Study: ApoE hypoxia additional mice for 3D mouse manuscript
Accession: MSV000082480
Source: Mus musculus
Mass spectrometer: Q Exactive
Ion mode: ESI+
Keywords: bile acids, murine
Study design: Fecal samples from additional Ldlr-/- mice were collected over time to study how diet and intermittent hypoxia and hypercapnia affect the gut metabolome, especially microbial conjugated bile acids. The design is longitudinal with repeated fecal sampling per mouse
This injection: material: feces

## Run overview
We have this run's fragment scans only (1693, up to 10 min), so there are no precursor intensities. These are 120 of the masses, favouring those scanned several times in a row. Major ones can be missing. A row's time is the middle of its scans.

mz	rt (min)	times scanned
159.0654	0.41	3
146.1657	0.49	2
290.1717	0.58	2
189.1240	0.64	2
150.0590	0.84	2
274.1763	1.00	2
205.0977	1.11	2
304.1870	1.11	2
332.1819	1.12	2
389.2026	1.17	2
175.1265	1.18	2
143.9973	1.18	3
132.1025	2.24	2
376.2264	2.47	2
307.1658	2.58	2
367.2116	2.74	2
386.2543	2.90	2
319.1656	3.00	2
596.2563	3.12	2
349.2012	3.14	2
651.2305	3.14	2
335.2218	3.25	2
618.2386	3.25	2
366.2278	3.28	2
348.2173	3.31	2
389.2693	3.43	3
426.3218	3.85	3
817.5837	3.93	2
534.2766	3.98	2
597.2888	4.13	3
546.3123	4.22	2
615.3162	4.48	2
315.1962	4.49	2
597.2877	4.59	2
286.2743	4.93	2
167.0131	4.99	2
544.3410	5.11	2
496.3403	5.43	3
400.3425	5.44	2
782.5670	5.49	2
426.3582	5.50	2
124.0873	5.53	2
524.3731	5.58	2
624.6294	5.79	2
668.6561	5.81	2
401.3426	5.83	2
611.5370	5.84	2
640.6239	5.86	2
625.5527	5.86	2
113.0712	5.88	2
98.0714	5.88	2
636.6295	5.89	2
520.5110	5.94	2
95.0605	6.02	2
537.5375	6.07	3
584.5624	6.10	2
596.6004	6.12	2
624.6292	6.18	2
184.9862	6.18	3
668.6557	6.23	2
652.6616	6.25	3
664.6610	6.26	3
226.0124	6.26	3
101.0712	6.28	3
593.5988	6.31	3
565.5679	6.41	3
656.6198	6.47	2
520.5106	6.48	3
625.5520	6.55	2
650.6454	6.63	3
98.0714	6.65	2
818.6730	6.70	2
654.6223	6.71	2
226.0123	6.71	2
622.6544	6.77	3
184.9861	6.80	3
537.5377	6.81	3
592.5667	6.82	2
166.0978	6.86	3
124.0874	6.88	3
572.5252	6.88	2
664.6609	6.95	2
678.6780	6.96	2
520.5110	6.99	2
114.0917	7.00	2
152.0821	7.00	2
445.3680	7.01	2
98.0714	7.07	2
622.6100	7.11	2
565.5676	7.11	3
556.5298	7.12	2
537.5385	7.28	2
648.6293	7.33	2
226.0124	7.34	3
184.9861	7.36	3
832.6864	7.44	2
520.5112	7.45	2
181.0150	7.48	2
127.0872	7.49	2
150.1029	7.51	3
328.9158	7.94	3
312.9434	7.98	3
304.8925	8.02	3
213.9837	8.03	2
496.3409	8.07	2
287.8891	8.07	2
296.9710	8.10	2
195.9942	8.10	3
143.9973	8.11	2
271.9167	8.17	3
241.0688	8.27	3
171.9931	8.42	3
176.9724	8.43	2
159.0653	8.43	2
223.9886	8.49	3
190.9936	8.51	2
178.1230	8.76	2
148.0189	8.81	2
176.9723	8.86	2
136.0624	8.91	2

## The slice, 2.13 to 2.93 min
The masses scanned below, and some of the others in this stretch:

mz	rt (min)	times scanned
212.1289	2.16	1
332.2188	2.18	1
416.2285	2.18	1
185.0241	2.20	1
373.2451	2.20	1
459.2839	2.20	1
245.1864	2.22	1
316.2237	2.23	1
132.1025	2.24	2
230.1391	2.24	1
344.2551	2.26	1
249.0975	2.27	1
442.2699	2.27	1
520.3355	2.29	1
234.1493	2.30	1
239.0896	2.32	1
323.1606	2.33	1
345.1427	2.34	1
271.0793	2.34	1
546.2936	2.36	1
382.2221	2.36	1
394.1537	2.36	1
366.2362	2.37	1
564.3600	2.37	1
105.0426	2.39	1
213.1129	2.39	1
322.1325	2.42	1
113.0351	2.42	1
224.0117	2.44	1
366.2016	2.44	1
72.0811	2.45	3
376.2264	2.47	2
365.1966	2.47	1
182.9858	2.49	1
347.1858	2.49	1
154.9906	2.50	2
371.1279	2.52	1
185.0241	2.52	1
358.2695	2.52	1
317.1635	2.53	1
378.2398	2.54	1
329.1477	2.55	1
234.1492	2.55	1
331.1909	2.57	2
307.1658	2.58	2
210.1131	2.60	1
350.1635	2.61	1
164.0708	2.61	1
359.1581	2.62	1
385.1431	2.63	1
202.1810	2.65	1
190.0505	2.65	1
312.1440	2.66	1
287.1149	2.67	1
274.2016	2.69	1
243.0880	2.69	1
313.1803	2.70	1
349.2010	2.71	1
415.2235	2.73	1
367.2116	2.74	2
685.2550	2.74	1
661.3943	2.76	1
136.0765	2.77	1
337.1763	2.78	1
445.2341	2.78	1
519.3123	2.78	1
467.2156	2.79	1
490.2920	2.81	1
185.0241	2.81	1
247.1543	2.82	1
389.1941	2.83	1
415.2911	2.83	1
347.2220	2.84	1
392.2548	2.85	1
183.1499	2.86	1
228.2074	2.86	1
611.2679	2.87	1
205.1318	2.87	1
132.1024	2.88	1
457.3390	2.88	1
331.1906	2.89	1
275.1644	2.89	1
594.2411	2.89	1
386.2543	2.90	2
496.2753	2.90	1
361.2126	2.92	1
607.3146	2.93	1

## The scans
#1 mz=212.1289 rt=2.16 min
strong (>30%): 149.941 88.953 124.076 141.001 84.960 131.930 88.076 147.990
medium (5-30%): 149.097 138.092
Assigned product ions: 149.097 C10H13O+, 124.076 C7H10NO+, 88.076 C4H10NO+. Best ion formula, uncertain: C11H18NO3+. Much of the strong signal is not assigned to this ion.

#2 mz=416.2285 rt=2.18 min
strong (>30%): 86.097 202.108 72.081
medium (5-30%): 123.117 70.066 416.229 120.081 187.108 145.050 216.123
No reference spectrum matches. Formula: undetermined. Small ions: 123.117 C9H15+, 120.081 C8H10N+, 86.097 C5H12N+, 72.081 C4H10N+, 70.066 C4H8N+.

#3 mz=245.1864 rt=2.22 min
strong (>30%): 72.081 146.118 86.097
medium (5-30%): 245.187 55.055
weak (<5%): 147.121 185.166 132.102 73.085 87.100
Assigned ions: 146.118 C7H16NO2+, 86.097 C5H12N+, 72.081 C4H10N+, 55.055 C4H7+. Ion C12H25N2O3+, likely [M+H]+ of C12H24N2O3; structure open. Class: Carboxylic acids and derivatives.

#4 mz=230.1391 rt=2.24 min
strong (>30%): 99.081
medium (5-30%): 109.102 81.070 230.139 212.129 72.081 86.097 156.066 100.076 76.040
Peaks explained: 212.129 C11H18NO3+, 109.102 C8H13+, 99.081 C6H11O+, 81.070 C6H9+. The ion is C11H20NO4+. Class: Carboxylic acids and derivatives.

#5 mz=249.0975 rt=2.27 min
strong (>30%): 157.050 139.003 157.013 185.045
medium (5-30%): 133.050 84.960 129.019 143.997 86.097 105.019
Peaks explained: 185.045 C8H9O5+, 157.050 C7H9O4+, 133.050 C5H9O4+, 129.019 C5H5O4+. Ion C10H17O7+, likely [M+H]+ of C10H16O7; structure open. Class: Carboxylic acids and derivatives.
Possible structures for C10H16O7 [M+H]+ (probability): 0.18 5-ethoxy-3-ethoxycarbonyl-3-hydroxy-5-oxopentanoic acid, CCOC(=O)CC(O)(CC(=O)O)C(=O)OCC | 0.18 CCOC(=O)CC(O)(CC(=O)OCC)C(=O)O | 0.06 2-ethoxy-2-(2-ethoxy-2-oxoethyl)butanedioic acid, CCOC(=O)CC(CC(=O)O)(OCC)C(=O)O | 0.03 3-ethoxy-3-ethoxycarbonylpentanedioic acid, CCOC(=O)C(CC(=O)O)(CC(=O)O)OCC | 0.55 none of these

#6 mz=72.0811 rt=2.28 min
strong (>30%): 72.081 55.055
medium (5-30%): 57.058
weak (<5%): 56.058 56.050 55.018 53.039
Best ion formula, uncertain: C4H10N+. May be an in-source fragment.

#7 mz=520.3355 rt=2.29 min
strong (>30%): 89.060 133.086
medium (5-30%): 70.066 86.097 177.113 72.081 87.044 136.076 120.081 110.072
Assigned product ions: 177.113 C8H17O4+, 133.086 C6H13O3+, 89.060 C4H9O2+, 87.044 C4H7O2+. Best ion formula, uncertain: C22H50NO12+. Class: Organooxygen compounds.

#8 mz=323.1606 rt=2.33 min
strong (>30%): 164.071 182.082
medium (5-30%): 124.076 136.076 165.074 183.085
Fragments: 182.082 C9H12NO3+, 164.071 C9H10NO2+, 136.076 C8H10NO+, 124.076 C7H10NO+. Best ion formula, uncertain: C16H23N2O5+.

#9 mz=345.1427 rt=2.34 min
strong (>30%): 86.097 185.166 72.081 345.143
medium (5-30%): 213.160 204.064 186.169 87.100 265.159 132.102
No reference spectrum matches. Formula: undetermined. Small ions: 132.102 C6H14NO2+, 86.097 C5H12N+, 72.081 C4H10N+.

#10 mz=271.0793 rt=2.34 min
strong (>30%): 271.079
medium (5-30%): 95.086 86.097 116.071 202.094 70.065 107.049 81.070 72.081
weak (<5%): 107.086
Comes out with scan 5, and the two masses fit one molecule, C10H16O7, as [M+H]+ there and [M+Na]+ here. From this scan alone: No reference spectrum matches. Formula: undetermined. Small ions: 116.071 C5H10NO2+, 107.086 C8H11+, 107.049 C7H7O+, 81.070 C6H9+, 70.065 C4H8N+.

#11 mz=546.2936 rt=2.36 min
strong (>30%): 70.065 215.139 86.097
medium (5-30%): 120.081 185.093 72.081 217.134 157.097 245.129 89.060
Assigned product ions: 215.139 C10H19N2O3+, 86.097 C5H12N+, 70.065 C4H8N+. Ion C27H40N5O7+, likely [M+H]+ of C27H39N5O7; structure open. Class: Polypeptides.
Possible structures for C27H39N5O7 [M+H]+ (probability): 0.22 CC(C)C(NC(=O)C1CCCN1C(=O)C(CO)NC(=O)C1CCCN1C(=O)C(N)Cc1ccccc1)C(=O)O (in silico) | 0.78 none of these

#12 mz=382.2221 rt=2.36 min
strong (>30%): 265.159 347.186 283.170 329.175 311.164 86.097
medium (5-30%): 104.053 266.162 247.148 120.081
Peaks explained: 347.186 C20H27O5+, 329.175 C20H25O4+, 283.170 C19H23O2+, 265.159 C19H21O+. The ion is C20H32NO6+.

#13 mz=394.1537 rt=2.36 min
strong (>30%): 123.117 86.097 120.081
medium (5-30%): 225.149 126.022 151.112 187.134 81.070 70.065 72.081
Assigned product ions: 225.149 C13H21O3+, 151.112 C10H15O+, 126.022 C2H8NO3S+, 123.117 C9H15+, 120.081 C8H10N+, 86.097 C5H12N+. Best ion formula, uncertain: C16H28NO8S+.

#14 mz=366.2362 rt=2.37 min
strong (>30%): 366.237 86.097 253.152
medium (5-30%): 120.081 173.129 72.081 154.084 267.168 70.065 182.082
Assigned product ions: 253.152 C11H22N2NaO3+, 173.129 C8H17N2O2+, 120.081 C8H10N+, 86.097 C5H12N+. Ion C17H33N3NaO4+, likely [M+Na]+ of C17H33N3O4; structure open. Class: Polypeptides.

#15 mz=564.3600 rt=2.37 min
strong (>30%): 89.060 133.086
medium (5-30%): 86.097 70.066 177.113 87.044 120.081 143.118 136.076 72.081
The ion is C24H54NO13+. Class: Organooxygen compounds.

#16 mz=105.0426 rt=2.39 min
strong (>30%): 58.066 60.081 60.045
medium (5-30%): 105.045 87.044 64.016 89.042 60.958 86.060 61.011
The ion is C4H6N2Na+. This ion alone may not settle the call.

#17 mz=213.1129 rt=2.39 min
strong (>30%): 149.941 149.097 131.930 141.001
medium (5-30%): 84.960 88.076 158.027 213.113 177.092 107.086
Best ion formula, uncertain: C11H17O4+. A better scan would help confirm this. Much of the strong signal is not assigned to this ion.

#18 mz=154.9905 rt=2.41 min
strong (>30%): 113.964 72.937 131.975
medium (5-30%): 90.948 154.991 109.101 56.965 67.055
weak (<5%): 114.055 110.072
Likely inorganic or metal-containing ion.

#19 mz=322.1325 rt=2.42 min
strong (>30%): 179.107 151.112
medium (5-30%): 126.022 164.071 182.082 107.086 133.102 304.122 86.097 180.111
Assigned product ions: 179.107 C11H15O2+, 151.112 C10H15O+. Best ion formula, uncertain: C13H24NO6S+.

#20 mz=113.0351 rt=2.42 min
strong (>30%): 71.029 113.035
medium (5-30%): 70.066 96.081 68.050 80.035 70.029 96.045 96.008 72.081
Assigned ions: 96.008 C4H2NO2+, 70.029 C3H4NO+. The ion is C4H5N2O2+. Much of the strong signal is not assigned to this ion.

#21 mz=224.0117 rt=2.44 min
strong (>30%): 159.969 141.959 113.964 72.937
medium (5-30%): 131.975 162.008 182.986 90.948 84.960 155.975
Likely inorganic or metal-containing ion.

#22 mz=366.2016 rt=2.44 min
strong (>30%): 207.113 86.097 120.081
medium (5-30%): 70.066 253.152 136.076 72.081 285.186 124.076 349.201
Fragments: 207.113 C11H15N2O2+, 120.081 C8H10N+, 86.097 C5H12N+, 70.066 C4H8N+. Ion C18H28N3O5+, likely [M+H]+ of C18H27N3O5; structure open. Class: Polypeptides.
Possible structures for C18H27N3O5 [M+H]+ (probability): 0.04 Leu-Ser-Phe, CC(C)CC(N)C(=O)NC(CO)C(=O)NC(Cc1ccccc1)C(=O)O | 0.03 Ser-Phe-Ile, CCC(C)C(NC(=O)C(Cc1ccccc1)NC(=O)C(N)CO)C(=O)O | 0.03 Ser-Ile-Phe, CCC(C)C(NC(=O)C(N)CO)C(=O)NC(Cc1ccccc1)C(=O)O | 0.90 none of these

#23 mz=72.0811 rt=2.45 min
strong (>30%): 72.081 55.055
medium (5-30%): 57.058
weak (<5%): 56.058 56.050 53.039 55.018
Best ion formula, uncertain: C4H10N+.

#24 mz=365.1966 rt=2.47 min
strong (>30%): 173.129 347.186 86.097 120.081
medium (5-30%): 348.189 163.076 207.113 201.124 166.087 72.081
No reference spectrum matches. Formula: undetermined. Mass differences fit H2O to 347.186. Small ions: 173.129 C8H17N2O2+, 120.081 C8H10N+, 86.097 C5H12N+, 72.081 C4H10N+.

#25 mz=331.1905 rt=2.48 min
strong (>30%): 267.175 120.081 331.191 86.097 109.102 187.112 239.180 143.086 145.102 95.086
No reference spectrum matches. Formula: undetermined. Mass differences fit CH2O2 + H2O to 267.175. Small ions: 145.102 C11H13+, 143.086 C11H11+, 120.081 C8H10N+, 109.102 C8H13+, 86.097 C5H12N+.

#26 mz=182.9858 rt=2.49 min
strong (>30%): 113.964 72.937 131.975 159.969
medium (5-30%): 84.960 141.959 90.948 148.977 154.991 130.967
Likely inorganic or metal-containing ion.

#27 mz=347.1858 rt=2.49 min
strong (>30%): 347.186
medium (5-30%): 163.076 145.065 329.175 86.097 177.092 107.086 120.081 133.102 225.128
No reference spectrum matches. Formula: undetermined. Mass differences fit H2O to 329.175. Small ions: 133.102 C10H13+, 120.081 C8H10N+, 107.086 C8H11+, 86.097 C5H12N+.

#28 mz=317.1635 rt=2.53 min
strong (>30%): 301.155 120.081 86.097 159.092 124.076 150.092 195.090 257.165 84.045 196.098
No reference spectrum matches. Formula: undetermined. Small ions: 159.092 C10H11N2+, 150.092 C9H12NO+, 124.076 C7H10NO+, 120.081 C8H10N+, 86.097 C5H12N+.

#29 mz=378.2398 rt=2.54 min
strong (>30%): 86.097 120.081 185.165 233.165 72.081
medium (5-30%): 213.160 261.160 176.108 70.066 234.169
Fragments: 120.081 C8H10N+, 86.097 C5H12N+. Ion C20H32N3O4+, likely [M+H]+ of C20H31N3O4; structure open.
Possible structures for C20H31N3O4 [M+H]+ (probability): 0.23 Ile-Phe-Val, CCC(C)C(N)C(=O)NC(Cc1ccccc1)C(=O)NC(C(=O)O)C(C)C | 0.05 Leu-Phe-Val, CC(C)CC(N)C(=O)NC(Cc1ccccc1)C(=O)NC(C(=O)O)C(C)C | 0.04 Leu-Val-Phe, CC(C)CC(N)C(=O)NC(C(=O)NC(Cc1ccccc1)C(=O)O)C(C)C | 0.68 none of these

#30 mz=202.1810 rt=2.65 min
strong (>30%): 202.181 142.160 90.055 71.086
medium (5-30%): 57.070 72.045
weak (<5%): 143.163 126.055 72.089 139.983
Fragment formulas: 142.160 C9H20N+, 90.055 C3H8NO2+, 72.045 C3H6NO+, 71.086 C5H11+, 57.070 C4H9+. Ion C11H24NO2+, likely [M+H]+ of C11H23NO2; structure open. Class: Carboxylic acids and derivatives.

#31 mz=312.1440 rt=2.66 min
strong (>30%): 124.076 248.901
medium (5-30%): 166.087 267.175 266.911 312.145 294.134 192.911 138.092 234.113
Best ion formula, uncertain: C15H22NO6+. A better scan would help confirm this.
Possible structures for C15H21NO6 [M+H]+ (probability): 0.16 Domoic acid, CC(=CC=CC(C)C(=O)O)C1CNC(C(=O)O)C1CC(=O)O | 0.84 none of these

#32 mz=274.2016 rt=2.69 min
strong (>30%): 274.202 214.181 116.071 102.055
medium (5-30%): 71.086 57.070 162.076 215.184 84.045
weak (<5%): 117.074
Peaks explained: 214.181 C12H24NO2+, 116.071 C5H10NO2+. Ion C14H28NO4+, likely [M+H]+ of C14H27NO4; structure open. Class: Carboxylic acids and derivatives.

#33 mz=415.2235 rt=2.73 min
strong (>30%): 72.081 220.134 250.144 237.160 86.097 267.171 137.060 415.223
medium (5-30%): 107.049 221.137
Fragment formulas: 267.171 C14H23N2O3+, 250.144 C14H20NO3+, 237.160 C13H21N2O2+, 220.134 C13H18NO2+, 86.097 C5H12N+, 72.081 C4H10N+. Ion C23H31N2O5+, likely [M+H]+ of C23H30N2O5; structure open.
Possible structures for C23H30N2O5 [M+H]+ (probability): 0.21 COc1cc(CCC(=O)NCCCCNC(=O)CCc2ccc(O)cc2)ccc1O (in silico) | 0.79 none of these

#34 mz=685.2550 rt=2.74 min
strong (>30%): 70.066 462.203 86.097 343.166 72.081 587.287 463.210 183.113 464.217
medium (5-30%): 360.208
Assigned product ions: 462.203 C26H28N3O5+, 86.097 C5H12N+, 72.081 C4H10N+, 70.066 C4H8N+. Best ion formula, uncertain: C33H41N4O10S+.

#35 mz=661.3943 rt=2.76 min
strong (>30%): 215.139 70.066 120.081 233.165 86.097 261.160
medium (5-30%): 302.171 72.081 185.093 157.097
Assigned product ions: 233.165 C14H21N2O+, 215.139 C10H19N2O3+, 120.081 C8H10N+, 70.066 C4H8N+. Ion C33H53N6O8+, likely [M+H]+ of C33H52N6O8; structure open. Class: Polypeptides.
Possible structures for C33H52N6O8 [M+H]+ (probability): 0.14 CC(C)CC(NC(=O)C(N)Cc1ccccc1)C(=O)NC(C(=O)NC(CO)C(=O)N1CCCC1C(=O)NC(C(=O)O)C(C)C)C(C)C (in silico) | 0.86 none of these

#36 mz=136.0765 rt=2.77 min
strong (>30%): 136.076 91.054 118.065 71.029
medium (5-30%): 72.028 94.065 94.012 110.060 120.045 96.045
Peaks explained: 118.065 C8H8N+, 94.065 C6H8N+, 91.054 C7H7+. The ion is C8H10NO+.

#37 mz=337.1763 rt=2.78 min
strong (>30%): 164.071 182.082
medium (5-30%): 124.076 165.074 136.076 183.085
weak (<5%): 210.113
The ion is C17H25N2O5+. This ion alone may not settle the call.

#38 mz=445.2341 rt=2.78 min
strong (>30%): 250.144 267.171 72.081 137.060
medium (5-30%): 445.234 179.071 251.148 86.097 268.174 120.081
Peaks explained: 267.171 C14H23N2O3+, 250.144 C14H20NO3+, 179.071 C10H11O3+, 137.060 C8H9O2+, 86.097 C5H12N+, 72.081 C4H10N+. [M+H]+ of C24H32N2O6; best candidate, uncertain: JBIR-94, COc1cc(CCC(=O)NCCCCNC(=O)CCc2ccc(O)c(OC)c2)ccc1O. Class: Phenols.
Possible structures for C24H32N2O6 [M+H]+ (probability): 0.69 JBIR-94, COc1cc(CCC(=O)NCCCCNC(=O)CCc2ccc(O)c(OC)c2)ccc1O | 0.31 none of these

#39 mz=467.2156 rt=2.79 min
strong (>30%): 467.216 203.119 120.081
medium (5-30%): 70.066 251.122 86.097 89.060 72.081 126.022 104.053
Appears at about the same time as scan 38, and the two masses fit one molecule, C24H32N2O6, as [M+H]+ there and [M+Na]+ here. [M+Na]+ of C24H32N2O6; best candidate, uncertain: JBIR-94, COc1cc(CCC(=O)NCCCCNC(=O)CCc2ccc(O)c(OC)c2)ccc1O. This ion alone may not settle the call.

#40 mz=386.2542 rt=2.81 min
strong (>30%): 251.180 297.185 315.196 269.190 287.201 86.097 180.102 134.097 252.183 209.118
Peaks explained: 315.196 C20H27O3+, 297.185 C20H25O2+, 251.180 C19H23+. The ion is C20H36NO6+.

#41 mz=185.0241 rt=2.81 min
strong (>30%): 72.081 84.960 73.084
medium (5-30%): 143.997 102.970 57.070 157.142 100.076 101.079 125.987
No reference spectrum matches. Formula: undetermined.

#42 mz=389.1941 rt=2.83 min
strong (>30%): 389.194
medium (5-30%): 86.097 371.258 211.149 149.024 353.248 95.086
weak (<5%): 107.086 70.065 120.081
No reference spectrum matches. Formula: undetermined. Small ions: 120.081 C8H10N+, 107.086 C8H11+, 95.086 C7H11+, 86.097 C5H12N+, 70.065 C4H8N+.

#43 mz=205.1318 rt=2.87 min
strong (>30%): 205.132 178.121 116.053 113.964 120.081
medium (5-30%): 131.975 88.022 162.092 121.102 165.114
The ion is C10H18N2NaO+. This ion alone may not settle the call.

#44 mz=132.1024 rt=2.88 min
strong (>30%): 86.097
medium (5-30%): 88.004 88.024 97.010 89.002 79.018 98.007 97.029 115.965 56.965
Ion C6H14NO2+, likely [M+H]+ of C6H13NO2; structure open. Much of the strong signal is not assigned to this ion.

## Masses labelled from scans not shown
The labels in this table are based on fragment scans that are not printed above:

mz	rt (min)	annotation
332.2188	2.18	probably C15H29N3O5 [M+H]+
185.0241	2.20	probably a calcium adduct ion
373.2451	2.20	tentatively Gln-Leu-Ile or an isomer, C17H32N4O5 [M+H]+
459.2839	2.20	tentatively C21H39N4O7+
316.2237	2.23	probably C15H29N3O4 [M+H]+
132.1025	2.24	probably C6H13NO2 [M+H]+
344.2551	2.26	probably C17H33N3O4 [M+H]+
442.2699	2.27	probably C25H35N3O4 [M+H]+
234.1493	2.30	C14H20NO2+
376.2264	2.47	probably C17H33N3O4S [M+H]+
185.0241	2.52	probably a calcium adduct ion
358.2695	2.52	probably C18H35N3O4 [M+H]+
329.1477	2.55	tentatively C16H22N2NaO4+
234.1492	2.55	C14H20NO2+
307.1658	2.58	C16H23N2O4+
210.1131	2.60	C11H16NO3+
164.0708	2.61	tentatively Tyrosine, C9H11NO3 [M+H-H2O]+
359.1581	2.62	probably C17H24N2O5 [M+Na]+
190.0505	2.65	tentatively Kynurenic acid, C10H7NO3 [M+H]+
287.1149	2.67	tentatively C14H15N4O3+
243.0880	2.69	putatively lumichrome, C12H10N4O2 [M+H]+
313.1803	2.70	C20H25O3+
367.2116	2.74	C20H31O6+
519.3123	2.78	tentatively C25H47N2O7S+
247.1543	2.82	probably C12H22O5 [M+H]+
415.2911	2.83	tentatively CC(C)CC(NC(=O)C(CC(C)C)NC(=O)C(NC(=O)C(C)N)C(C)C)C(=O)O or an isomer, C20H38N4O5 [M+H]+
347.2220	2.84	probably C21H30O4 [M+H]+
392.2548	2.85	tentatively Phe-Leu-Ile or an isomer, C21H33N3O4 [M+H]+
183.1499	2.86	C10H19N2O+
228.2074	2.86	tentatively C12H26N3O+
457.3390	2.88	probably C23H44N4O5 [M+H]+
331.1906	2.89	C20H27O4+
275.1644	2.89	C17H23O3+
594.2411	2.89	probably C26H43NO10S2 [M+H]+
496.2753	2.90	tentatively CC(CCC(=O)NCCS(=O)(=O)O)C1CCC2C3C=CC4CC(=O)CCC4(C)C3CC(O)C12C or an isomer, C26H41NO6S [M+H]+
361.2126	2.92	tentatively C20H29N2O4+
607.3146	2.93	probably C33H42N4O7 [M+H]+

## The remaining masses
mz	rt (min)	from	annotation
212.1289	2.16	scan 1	tentatively C11H18NO3+ (the spectrum may be mixed)
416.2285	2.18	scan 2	unknown
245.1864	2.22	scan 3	probably C12H24N2O3 [M+H]+
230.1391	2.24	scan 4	C11H20NO4+
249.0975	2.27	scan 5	probably C10H16O7 [M+H]+
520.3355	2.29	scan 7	tentatively C22H50NO12+
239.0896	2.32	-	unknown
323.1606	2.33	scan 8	tentatively C16H23N2O5+
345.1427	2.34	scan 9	unknown
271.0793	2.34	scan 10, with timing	probably [M+Na]+ of the molecule that gives 249.0975 (C10H16O7)
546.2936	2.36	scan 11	probably C27H39N5O7 [M+H]+
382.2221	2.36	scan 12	C20H32NO6+
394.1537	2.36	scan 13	tentatively C16H28NO8S+
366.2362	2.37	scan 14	probably C17H33N3O4 [M+Na]+
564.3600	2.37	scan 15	C24H54NO13+
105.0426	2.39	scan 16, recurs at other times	probably C4H6N2Na+ (perhaps background, or a peak's tail)
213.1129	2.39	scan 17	tentatively C11H17O4+ (the spectrum may be mixed)
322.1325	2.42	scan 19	tentatively C13H24NO6S+
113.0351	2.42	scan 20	probably C4H5N2O2+ (the spectrum may be mixed)
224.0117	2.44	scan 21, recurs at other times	probably an inorganic or metal-containing ion (perhaps background, or a peak's tail)
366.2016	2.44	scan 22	probably C18H27N3O5 [M+H]+
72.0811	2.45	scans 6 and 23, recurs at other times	tentatively C4H10N+ (perhaps background, or a peak's tail)
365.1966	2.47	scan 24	unknown
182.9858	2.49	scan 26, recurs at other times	probably an inorganic or metal-containing ion (perhaps background, or a peak's tail)
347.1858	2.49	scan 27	unknown
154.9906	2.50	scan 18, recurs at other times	probably an inorganic or metal-containing ion (perhaps background, or a peak's tail)
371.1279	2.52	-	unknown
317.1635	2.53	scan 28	unknown
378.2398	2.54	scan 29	probably C20H31N3O4 [M+H]+
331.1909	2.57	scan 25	unknown
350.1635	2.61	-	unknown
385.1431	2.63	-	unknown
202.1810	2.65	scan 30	probably C11H23NO2 [M+H]+
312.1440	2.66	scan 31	tentatively C15H22NO6+
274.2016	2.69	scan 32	probably C14H27NO4 [M+H]+
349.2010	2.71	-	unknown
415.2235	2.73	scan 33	probably C23H30N2O5 [M+H]+
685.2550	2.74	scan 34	tentatively C33H41N4O10S+
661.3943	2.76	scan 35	probably C33H52N6O8 [M+H]+
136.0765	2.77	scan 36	C8H10NO+
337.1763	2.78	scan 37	probably C17H25N2O5+
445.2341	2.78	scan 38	tentatively JBIR-94, C24H32N2O6 [M+H]+
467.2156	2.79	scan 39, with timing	probably [M+Na]+ of the molecule that gives 445.2341 (tentatively JBIR-94)
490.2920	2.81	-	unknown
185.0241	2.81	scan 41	unknown
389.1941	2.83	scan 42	unknown
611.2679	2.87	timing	probably [M+NH4]+ of the molecule that gives 594.2411 (C26H43NO10S2)
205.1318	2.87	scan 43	probably C10H18N2NaO+
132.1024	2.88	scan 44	probably C6H13NO2 [M+H]+ (the spectrum may be mixed)
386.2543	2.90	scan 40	C20H36NO6+

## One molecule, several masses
- At 2.27 min, 2 masses probably come from one molecule, C10H16O7: 249.0975 [M+H]+ and 271.0793 [M+Na]+.
- At 2.78 min, 2 masses probably come from one molecule, tentatively JBIR-94 (C24H32N2O6): 445.2341 [M+H]+ and 467.2156 [M+Na]+.
- At 2.89 min, 2 masses probably come from one molecule, C26H43NO10S2: 594.2411 [M+H]+ and 611.2679 [M+NH4]+.